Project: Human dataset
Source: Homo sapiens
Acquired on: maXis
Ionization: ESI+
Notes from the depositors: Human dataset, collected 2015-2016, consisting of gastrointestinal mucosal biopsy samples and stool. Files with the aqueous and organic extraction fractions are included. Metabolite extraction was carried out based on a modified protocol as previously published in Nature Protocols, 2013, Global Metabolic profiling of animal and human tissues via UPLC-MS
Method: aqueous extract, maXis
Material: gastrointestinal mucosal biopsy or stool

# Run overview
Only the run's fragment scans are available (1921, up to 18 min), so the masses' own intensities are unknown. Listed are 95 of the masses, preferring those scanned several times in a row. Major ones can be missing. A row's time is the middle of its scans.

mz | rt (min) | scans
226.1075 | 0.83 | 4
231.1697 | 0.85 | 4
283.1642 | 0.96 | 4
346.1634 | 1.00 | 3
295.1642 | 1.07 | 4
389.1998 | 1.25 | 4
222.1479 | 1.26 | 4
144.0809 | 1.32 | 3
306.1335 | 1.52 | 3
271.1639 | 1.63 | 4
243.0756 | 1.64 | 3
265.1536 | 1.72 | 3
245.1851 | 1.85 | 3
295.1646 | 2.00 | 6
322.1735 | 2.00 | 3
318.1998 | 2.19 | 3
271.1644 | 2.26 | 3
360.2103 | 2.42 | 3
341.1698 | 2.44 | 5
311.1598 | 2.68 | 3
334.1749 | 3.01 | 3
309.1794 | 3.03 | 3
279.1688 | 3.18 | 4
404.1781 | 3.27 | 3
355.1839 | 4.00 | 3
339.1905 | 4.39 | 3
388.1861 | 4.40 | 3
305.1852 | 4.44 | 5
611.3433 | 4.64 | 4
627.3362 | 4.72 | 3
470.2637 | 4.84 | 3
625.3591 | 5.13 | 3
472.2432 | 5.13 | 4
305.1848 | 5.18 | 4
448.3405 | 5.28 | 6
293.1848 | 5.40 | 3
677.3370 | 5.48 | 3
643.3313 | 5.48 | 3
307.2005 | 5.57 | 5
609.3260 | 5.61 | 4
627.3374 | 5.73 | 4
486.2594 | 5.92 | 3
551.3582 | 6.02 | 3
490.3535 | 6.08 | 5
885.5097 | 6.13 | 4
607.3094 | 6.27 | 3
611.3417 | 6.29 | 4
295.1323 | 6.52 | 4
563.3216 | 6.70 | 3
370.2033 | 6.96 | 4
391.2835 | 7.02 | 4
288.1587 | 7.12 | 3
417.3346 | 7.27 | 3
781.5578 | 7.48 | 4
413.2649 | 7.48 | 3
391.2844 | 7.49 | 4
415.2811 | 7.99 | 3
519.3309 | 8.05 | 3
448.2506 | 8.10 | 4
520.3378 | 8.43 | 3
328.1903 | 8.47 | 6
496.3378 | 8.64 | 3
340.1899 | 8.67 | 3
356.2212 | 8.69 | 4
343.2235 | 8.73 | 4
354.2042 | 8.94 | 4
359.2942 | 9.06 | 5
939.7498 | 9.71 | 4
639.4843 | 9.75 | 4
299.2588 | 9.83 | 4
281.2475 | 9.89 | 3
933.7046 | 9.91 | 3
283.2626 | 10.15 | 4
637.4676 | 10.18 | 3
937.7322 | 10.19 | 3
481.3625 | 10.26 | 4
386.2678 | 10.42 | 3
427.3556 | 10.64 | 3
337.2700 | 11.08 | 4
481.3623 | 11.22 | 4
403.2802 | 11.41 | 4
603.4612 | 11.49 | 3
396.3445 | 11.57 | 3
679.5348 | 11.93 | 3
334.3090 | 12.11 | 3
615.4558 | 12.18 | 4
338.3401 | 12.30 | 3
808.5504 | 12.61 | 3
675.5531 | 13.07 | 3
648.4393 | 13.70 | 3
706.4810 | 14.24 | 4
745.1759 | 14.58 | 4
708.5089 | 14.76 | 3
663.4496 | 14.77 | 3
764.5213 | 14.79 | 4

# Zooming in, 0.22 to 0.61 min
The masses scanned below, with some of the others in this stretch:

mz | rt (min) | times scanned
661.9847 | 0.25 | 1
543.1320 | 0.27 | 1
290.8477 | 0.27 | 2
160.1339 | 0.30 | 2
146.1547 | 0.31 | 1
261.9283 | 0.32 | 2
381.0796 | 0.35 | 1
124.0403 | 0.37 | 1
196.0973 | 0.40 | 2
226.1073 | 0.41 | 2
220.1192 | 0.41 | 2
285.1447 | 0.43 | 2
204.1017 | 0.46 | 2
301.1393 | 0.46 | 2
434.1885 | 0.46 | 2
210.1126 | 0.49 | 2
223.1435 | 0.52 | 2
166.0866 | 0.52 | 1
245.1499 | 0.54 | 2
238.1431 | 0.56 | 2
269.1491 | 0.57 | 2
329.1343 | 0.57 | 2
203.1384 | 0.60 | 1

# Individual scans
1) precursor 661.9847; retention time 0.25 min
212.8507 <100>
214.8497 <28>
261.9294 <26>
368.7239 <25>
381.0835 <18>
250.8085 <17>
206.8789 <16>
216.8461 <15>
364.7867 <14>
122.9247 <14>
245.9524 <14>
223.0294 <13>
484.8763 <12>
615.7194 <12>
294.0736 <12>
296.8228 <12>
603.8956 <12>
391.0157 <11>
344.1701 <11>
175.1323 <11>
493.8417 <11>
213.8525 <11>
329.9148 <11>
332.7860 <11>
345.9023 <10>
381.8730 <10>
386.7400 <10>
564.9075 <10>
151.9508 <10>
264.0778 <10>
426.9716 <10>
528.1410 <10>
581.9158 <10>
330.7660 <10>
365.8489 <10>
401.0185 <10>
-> Likely inorganic or metal-containing ion. Confidence 0.65.

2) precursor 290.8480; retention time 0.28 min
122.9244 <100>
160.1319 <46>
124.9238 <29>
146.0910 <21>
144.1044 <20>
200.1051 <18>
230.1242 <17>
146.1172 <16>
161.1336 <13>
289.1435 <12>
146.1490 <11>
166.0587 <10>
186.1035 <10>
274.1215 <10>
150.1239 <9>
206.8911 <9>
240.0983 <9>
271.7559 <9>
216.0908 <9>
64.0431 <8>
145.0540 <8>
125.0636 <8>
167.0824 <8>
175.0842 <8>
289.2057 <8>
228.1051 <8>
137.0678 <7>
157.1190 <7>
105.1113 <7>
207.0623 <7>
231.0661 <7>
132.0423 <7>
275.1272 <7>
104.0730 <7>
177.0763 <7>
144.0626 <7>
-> Likely inorganic or metal-containing ion. This scan alone may not settle the call. Confidence 0.58.

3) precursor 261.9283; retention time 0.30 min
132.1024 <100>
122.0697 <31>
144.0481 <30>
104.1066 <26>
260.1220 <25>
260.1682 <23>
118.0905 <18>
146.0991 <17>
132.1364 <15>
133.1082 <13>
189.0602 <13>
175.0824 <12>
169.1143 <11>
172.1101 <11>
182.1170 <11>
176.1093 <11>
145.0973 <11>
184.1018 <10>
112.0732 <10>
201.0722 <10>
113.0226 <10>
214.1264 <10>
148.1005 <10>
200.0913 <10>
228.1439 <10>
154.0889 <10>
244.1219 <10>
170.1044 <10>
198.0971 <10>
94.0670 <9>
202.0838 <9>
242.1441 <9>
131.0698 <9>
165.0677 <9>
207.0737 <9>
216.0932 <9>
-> Unassigned.

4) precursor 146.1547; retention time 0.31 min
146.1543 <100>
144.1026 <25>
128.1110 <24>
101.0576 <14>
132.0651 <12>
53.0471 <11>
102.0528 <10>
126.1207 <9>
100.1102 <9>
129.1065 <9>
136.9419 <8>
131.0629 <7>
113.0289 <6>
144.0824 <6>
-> No confident match or formula.

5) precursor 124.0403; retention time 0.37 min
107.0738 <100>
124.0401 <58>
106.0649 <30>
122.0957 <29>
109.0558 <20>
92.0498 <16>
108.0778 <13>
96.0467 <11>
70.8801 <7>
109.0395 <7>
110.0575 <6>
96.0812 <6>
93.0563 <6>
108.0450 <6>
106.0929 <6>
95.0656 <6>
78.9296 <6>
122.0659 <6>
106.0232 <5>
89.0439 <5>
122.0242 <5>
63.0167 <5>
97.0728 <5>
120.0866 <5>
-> Losses from the precursor: CO to 96.0467. Small ions: 108.0450 C6H6NO+, 92.0498 C6H6N+.

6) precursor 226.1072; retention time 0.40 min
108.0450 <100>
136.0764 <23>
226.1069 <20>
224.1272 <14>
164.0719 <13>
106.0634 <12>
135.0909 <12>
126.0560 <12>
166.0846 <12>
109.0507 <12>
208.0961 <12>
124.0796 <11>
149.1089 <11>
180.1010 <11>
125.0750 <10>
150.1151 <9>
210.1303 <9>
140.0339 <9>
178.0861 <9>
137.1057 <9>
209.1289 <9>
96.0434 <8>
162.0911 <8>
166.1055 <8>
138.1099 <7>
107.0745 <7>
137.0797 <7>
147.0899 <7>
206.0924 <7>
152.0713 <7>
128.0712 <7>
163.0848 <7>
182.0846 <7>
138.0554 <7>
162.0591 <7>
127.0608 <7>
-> Likely formula C11H15NO4 ([M+H]+, ion C11H16NO4+). Confidence 0.84.
Chance of each structure for C11H15NO4 [M+H]+: 0.11 CCOc1ccc(NC(=O)C(O)CO)cc1 (in silico); 0.05 N-[4-(2,3-dihydroxypropoxy)phenyl]acetamide, CC(=O)Nc1ccc(OCC(O)CO)cc1; 0.04 CC(O)C(=O)Nc1ccc(OCCO)cc1 (in silico); 0.80 none of these
Fragment ions: m/z 226.1069 precursor; m/z 208.0961 C11H14NO3+ (H2O lost); m/z 180.1010 C10H14NO2+ (CH2O2 lost); m/z 178.0861 C10H12NO2+ (CH4O2 lost); m/z 162.0911 C10H12NO+ (CH2O2 + H2O lost); m/z 152.0713 C8H10NO2+ (C3H6O2 lost); m/z 140.0339 C6H6NO3+ (C5H10O lost); m/z 138.0554 C7H8NO2+ (C4H8O2 lost); m/z 136.0764 C8H10NO+ (C3H6O3 lost); m/z 128.0712 C6H10NO2+ (C5H6O2 lost); m/z 108.0450 C6H6NO+ (C5H10O3 lost); m/z 96.0434 C5H6NO+ (C6H10O3 lost)

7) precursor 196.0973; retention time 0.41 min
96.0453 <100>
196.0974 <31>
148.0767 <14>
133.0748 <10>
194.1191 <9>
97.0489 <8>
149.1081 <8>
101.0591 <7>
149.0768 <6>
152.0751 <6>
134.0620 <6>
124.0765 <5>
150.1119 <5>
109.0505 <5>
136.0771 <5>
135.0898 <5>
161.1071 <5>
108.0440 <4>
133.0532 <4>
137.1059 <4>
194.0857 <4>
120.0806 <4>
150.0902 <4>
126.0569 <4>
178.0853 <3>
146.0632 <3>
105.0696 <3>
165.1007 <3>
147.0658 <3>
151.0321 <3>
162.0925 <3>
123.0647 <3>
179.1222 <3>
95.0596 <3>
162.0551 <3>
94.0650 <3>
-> Likely formula C10H13NO3 ([M+H]+, ion C10H14NO3+). This scan alone may not settle the call. Confidence 0.79.
Fragment ions: m/z 196.0974 precursor; m/z 124.0765 C7H10NO+ (C3H4O2 lost); m/z 108.0440 C6H6NO+ (C4H8O2 lost); m/z 101.0591 C5H9O2+ (C5H5NO lost); m/z 96.0453 C5H6NO+ (C5H8O2 lost)

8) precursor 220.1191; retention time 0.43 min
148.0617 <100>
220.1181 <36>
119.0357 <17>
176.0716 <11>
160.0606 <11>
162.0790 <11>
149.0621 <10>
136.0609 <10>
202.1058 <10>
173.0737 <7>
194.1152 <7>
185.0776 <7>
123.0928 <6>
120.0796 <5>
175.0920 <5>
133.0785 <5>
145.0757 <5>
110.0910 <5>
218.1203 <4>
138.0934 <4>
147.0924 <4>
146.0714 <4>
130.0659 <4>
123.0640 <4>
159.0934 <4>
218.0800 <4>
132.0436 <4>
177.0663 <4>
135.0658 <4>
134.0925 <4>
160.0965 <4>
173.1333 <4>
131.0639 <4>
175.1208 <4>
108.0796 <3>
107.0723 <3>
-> [M+H]+ of C10H13N5O; best candidate, uncertain: Zeatin, CC(=CCNc1nc[nH]c2ncnc1-2)CO. Confidence 0.58.
Chance of each structure for C10H13N5O [M+H]+: 0.58 Zeatin, CC(=CCNc1nc[nH]c2ncnc1-2)CO; 0.03 CC1(C)OC1Cn1cnc2ncnc(N)c21 (in silico); 0.39 none of these
Fragment ions: m/z 220.1181 precursor; m/z 162.0790 C9H10N2O+•; m/z 148.0617 C6H6N5+ (C4H8O lost); m/z 147.0924 C9H11N2+ (CH3N3O lost); m/z 146.0714 C8H8N3+ (C2H6N2O lost); m/z 145.0757 C9H9N2+ (CH5N3O lost); m/z 136.0609 C5H6N5+ (C5H8O lost); m/z 119.0357 C5H3N4+ (C5H11NO lost)

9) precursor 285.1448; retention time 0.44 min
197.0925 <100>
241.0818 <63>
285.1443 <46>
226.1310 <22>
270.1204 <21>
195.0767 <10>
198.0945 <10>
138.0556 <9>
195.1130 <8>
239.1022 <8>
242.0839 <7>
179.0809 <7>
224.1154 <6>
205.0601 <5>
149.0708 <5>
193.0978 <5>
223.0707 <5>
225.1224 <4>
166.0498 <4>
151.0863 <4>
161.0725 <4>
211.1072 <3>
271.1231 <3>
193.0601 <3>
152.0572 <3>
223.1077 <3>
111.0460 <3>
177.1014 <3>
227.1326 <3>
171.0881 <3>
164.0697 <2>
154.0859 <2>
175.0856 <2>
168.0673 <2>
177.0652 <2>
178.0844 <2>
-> Level 3: C13H20N2O5 | [M+H]+ | Palythene or isomer | CC=CNC1=C(OC)C(=NCC(=O)O)CC(O)(CO)C1 Could also be CCC=NC1=C(OC)C(=NCC(=O)O)CC(O)(CO)C1.
Fragment ions: m/z 285.1443 precursor; m/z 270.1204 C12H18N2O5+•; m/z 241.0818 C10H13N2O5+ (C3H8 lost); m/z 239.1022 C11H15N2O4+ (C2H6O lost); m/z 226.1310 C11H18N2O3+•; m/z 197.0925 C9H13N2O3+ (C4H8O2 lost); m/z 195.1130 C10H15N2O2+ (C3H6O3 lost); m/z 179.0809 C9H11N2O2+ (C4H10O3 lost); m/z 138.0556 C7H8NO2+ (C6H13NO3 lost)

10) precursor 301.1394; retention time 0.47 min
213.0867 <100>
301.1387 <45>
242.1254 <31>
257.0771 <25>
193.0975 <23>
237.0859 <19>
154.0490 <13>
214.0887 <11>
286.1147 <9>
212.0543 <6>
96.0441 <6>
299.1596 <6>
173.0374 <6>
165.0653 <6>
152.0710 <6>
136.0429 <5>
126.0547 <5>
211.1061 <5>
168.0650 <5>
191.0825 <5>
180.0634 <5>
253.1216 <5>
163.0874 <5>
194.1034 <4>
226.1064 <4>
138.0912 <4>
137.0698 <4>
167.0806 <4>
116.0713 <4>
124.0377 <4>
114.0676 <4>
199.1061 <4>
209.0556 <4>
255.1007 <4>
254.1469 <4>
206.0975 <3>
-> Likely formula C13H20N2O6 ([M+H]+, ion C13H21N2O6+). Confidence 0.93. Class: Carboxylic acids and derivatives.
Fragment ions: m/z 301.1387 precursor; m/z 257.0771 C10H13N2O6+ (C3H8 lost); m/z 242.1254 C11H18N2O4+•; m/z 237.0859 C11H13N2O4+; m/z 226.1064 C11H16NO4+ (C2H5NO2 lost); m/z 213.0867 C9H13N2O4+ (C4H8O2 lost); m/z 212.0543 C9H10NO5+ (C4H11NO lost); m/z 193.0975 C10H13N2O2+ (C3H8O4 lost); m/z 191.0825 C10H11N2O2+; m/z 168.0650 C8H10NO3+ (C5H11NO3 lost); m/z 167.0806 C8H11N2O2+ (C5H10O4 lost); m/z 165.0653 C8H9N2O2+ (C5H12O4 lost); m/z 163.0874 C9H11N2O+ (C4H10O5 lost); m/z 154.0490 C7H8NO3+ (C6H13NO3 lost); m/z 152.0710 C8H10NO2+ (C5H11NO4 lost); m/z 138.0912 C8H12NO+ (C5H9NO5 lost); m/z 126.0547 C6H8NO2+ (C7H13NO4 lost); m/z 96.0441 C5H6NO+

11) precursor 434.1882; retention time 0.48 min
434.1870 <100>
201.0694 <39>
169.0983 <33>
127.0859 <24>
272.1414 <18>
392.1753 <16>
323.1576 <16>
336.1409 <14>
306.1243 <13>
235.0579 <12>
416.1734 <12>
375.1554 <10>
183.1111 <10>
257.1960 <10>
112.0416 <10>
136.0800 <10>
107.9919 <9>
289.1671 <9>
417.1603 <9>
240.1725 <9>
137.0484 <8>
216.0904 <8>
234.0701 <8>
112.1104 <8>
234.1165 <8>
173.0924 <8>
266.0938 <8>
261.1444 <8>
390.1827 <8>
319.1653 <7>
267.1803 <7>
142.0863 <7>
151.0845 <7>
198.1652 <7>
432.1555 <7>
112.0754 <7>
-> Likely formula C17H31N5O4S2 ([M+H]+, ion C17H32N5O4S2+). This scan alone may not settle the call. Confidence 0.74.
Fragment ions: m/z 434.1870 precursor; m/z 417.1603 C17H29N4O4S2+ (NH3 lost); m/z 336.1409 C13H26N3O3S2+ (C4H6N2O lost); m/z 323.1576 C12H27N4O2S2+ (C5H5NO2 lost); m/z 306.1243 C10H20N5O4S+ (C7H12S lost); m/z 272.1414 C12H22N3O2S+ (C5H10N2O2S lost); m/z 267.1803 C13H23N4O2+ (C4H9NO2S2 lost); m/z 261.1444 C12H25N2S2+ (C5H7N3O4 lost); m/z 257.1960 C12H25N4O2+ (C5H7NO2S2 lost); m/z 234.1165 C10H20NO3S+; m/z 234.0701 C11H12N3OS+; m/z 216.0904 C7H14N5OS+; m/z 183.1111 C7H13N5O+•; m/z 173.0924 C7H13N2O3+; m/z 142.0863 C7H12NO2+; m/z 127.0859 C6H11N2O+; m/z 112.0754 C6H10NO+

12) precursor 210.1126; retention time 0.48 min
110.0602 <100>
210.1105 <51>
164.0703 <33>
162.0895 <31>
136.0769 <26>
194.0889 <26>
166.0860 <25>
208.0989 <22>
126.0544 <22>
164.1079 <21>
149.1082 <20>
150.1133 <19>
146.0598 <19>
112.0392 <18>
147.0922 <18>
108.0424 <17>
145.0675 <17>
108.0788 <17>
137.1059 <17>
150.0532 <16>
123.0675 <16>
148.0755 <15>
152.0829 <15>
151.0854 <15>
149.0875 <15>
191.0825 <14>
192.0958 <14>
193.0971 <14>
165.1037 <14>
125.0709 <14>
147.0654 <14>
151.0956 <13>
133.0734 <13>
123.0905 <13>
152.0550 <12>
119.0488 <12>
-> Losses from the precursor: CH2O2 to 164.1079, C2H6O to 164.0703, C3H9NO2 to 119.0488. Small ions: 164.1079 C10H14NO+, 112.0392 C5H6NO2+, 110.0602 C6H8NO+.

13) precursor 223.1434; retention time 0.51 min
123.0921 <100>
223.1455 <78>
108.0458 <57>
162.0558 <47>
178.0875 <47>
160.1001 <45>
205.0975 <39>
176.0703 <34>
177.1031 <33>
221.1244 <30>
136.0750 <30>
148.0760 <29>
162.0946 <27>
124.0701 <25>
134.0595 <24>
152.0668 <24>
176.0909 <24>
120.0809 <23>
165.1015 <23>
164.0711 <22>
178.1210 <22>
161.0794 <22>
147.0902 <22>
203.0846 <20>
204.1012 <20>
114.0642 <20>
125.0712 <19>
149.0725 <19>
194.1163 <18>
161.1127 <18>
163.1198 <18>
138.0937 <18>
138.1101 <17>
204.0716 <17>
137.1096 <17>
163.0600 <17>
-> Tentative composition C12H19N2O2+.

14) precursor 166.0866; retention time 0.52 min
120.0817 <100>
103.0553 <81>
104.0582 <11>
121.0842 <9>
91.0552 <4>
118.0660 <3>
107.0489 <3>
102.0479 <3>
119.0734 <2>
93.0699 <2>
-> Tentative composition C9H12NO2+. This scan alone may not settle the call. Confidence 0.59.
Fragment ions: m/z 120.0817 C8H10N+ (CH2O2 lost)

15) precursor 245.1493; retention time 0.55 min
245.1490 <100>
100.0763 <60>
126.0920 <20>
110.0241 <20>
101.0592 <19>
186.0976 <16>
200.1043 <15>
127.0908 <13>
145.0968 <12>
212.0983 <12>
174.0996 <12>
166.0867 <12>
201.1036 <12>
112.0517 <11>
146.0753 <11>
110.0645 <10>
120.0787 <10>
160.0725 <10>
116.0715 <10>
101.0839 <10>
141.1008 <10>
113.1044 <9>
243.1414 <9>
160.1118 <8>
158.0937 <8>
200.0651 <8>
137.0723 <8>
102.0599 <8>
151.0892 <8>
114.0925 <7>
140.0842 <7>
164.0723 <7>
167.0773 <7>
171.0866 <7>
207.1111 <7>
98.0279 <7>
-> Ranked ion formulas (unconfirmed): C11H21N2O4+ 0.22. Small ions: 145.0968 C6H13N2O2+, 126.0920 C7H12NO+, 100.0763 C5H10NO+.

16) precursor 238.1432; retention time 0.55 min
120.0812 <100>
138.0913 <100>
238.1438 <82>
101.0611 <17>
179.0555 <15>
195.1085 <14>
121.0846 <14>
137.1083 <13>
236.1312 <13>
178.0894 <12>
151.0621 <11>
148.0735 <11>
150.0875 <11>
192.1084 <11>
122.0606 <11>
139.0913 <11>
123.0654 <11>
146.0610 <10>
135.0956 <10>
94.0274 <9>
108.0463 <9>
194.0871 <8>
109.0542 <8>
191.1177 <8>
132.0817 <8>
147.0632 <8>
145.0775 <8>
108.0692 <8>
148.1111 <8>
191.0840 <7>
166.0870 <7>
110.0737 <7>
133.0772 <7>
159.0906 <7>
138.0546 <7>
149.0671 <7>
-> Ion formula C13H20NO3+; adduct and structure open. Confidence 0.96.
Chance of each structure: 0.14 3-tigloyloxy-6-(2'-hydroxy)-tropane, CC=C(C)C(=O)OC1CC2C(O)C(O)C(C1)N2C as [M+H-H2O]+; 0.03 7-Angelylretronecine, CC=C(C)C(=O)OC1CCN2CC=C(CO)C12 as [M+H]+; 0.83 none of these
Fragment ions: m/z 238.1438 precursor; m/z 166.0870 C9H12NO2+ (C4H8O lost); m/z 151.0621 C8H9NO2+•; m/z 148.1111 C10H14N+ (C3H6O3 lost); m/z 138.0913 C8H12NO+ (C5H8O2 lost); m/z 138.0546 C7H8NO2+ (C6H12O lost); m/z 122.0606 C7H8NO+ (C6H12O2 lost); m/z 120.0812 C8H10N+ (C5H10O3 lost)

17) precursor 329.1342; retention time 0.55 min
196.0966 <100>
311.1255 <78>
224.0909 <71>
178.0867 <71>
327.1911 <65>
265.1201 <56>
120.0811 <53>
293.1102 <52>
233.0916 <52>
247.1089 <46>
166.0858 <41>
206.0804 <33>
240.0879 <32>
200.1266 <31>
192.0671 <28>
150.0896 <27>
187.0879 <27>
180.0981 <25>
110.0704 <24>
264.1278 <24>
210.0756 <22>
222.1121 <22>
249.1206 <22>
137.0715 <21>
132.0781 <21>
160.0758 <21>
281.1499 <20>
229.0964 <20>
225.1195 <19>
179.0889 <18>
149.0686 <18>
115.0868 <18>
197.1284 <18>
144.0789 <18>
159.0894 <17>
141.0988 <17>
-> Likely formula C14H20N2O7 ([M+H]+, ion C14H21N2O7+). Confidence 0.86.
Fragment ions: m/z 311.1255 C14H19N2O6+ (H2O lost); m/z 247.1089 C13H15N2O3+; m/z 240.0879 C11H14NO5+ (C3H7NO2 lost); m/z 233.0916 C12H13N2O3+; m/z 229.0964 C13H13N2O2+; m/z 224.0909 C11H14NO4+ (C3H7NO3 lost); m/z 222.1121 C12H16NO3+ (C2H5NO4 lost); m/z 210.0756 C10H12NO4+ (C4H9NO3 lost); m/z 206.0804 C11H12NO3+ (C3H9NO4 lost); m/z 197.1284 C10H17N2O2+ (C4H4O5 lost); m/z 196.0966 C10H14NO3+ (C4H7NO4 lost); m/z 192.0671 C13H8N2+•; m/z 178.0867 C10H12NO2+ (C4H9NO5 lost); m/z 166.0858 C9H12NO2+ (C5H9NO5 lost); m/z 160.0758 C10H10NO+ (C4H11NO6 lost); m/z 137.0715 C7H9N2O+ (C7H12O6 lost); m/z 120.0811 C8H10N+; m/z 115.0868 C5H11N2O+

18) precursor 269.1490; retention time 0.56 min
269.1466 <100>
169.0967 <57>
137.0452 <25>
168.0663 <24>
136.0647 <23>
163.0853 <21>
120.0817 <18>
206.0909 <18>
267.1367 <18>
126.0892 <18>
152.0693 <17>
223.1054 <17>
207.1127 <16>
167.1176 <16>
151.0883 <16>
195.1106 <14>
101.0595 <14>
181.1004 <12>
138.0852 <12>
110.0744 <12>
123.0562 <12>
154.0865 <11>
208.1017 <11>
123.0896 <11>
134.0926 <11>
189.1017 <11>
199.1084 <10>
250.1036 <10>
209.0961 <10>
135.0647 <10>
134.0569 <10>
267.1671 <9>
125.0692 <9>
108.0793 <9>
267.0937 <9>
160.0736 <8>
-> Small ions: 168.0663 C8H10NO3+, 154.0865 C8H12NO2+.

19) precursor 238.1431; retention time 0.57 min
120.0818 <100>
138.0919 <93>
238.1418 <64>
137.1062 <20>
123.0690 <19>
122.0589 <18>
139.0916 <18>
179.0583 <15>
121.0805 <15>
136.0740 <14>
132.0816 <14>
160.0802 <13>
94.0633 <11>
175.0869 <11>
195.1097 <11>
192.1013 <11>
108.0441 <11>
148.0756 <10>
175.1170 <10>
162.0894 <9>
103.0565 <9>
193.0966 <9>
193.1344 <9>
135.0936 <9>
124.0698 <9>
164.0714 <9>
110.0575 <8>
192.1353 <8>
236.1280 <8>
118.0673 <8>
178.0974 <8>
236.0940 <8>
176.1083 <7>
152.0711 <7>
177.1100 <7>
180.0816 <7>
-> Losses from the precursor: C2H6O to 192.1013. Small ions: 152.0711 C8H10NO2+, 138.0919 C8H12NO+, 132.0816 C9H10N+.

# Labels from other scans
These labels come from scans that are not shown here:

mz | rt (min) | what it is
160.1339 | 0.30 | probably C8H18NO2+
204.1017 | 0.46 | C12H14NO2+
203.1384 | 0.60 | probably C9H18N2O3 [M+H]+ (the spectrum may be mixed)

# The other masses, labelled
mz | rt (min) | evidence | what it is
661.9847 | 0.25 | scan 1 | probably an inorganic or metal-containing ion
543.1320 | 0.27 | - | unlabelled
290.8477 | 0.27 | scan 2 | probably an inorganic or metal-containing ion
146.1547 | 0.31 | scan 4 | unlabelled
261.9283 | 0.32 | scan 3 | unlabelled
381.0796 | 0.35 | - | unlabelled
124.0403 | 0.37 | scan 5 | unlabelled
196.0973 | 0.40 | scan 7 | probably C10H13NO3 [M+H]+
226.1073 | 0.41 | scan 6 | probably C11H15NO4 [M+H]+
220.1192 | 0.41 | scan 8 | tentatively Zeatin, C10H13N5O [M+H]+
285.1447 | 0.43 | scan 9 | tentatively Palythene or an isomer, C13H20N2O5 [M+H]+
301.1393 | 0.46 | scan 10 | probably C13H20N2O6 [M+H]+
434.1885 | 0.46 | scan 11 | probably C17H31N5O4S2 [M+H]+
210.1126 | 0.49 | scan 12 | unlabelled
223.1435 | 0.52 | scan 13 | tentatively C12H19N2O2+
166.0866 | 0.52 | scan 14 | tentatively C9H12NO2+
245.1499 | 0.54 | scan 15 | unlabelled
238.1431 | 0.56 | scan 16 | C13H20NO3+
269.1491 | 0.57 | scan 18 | unlabelled
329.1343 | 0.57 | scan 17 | probably C14H20N2O7 [M+H]+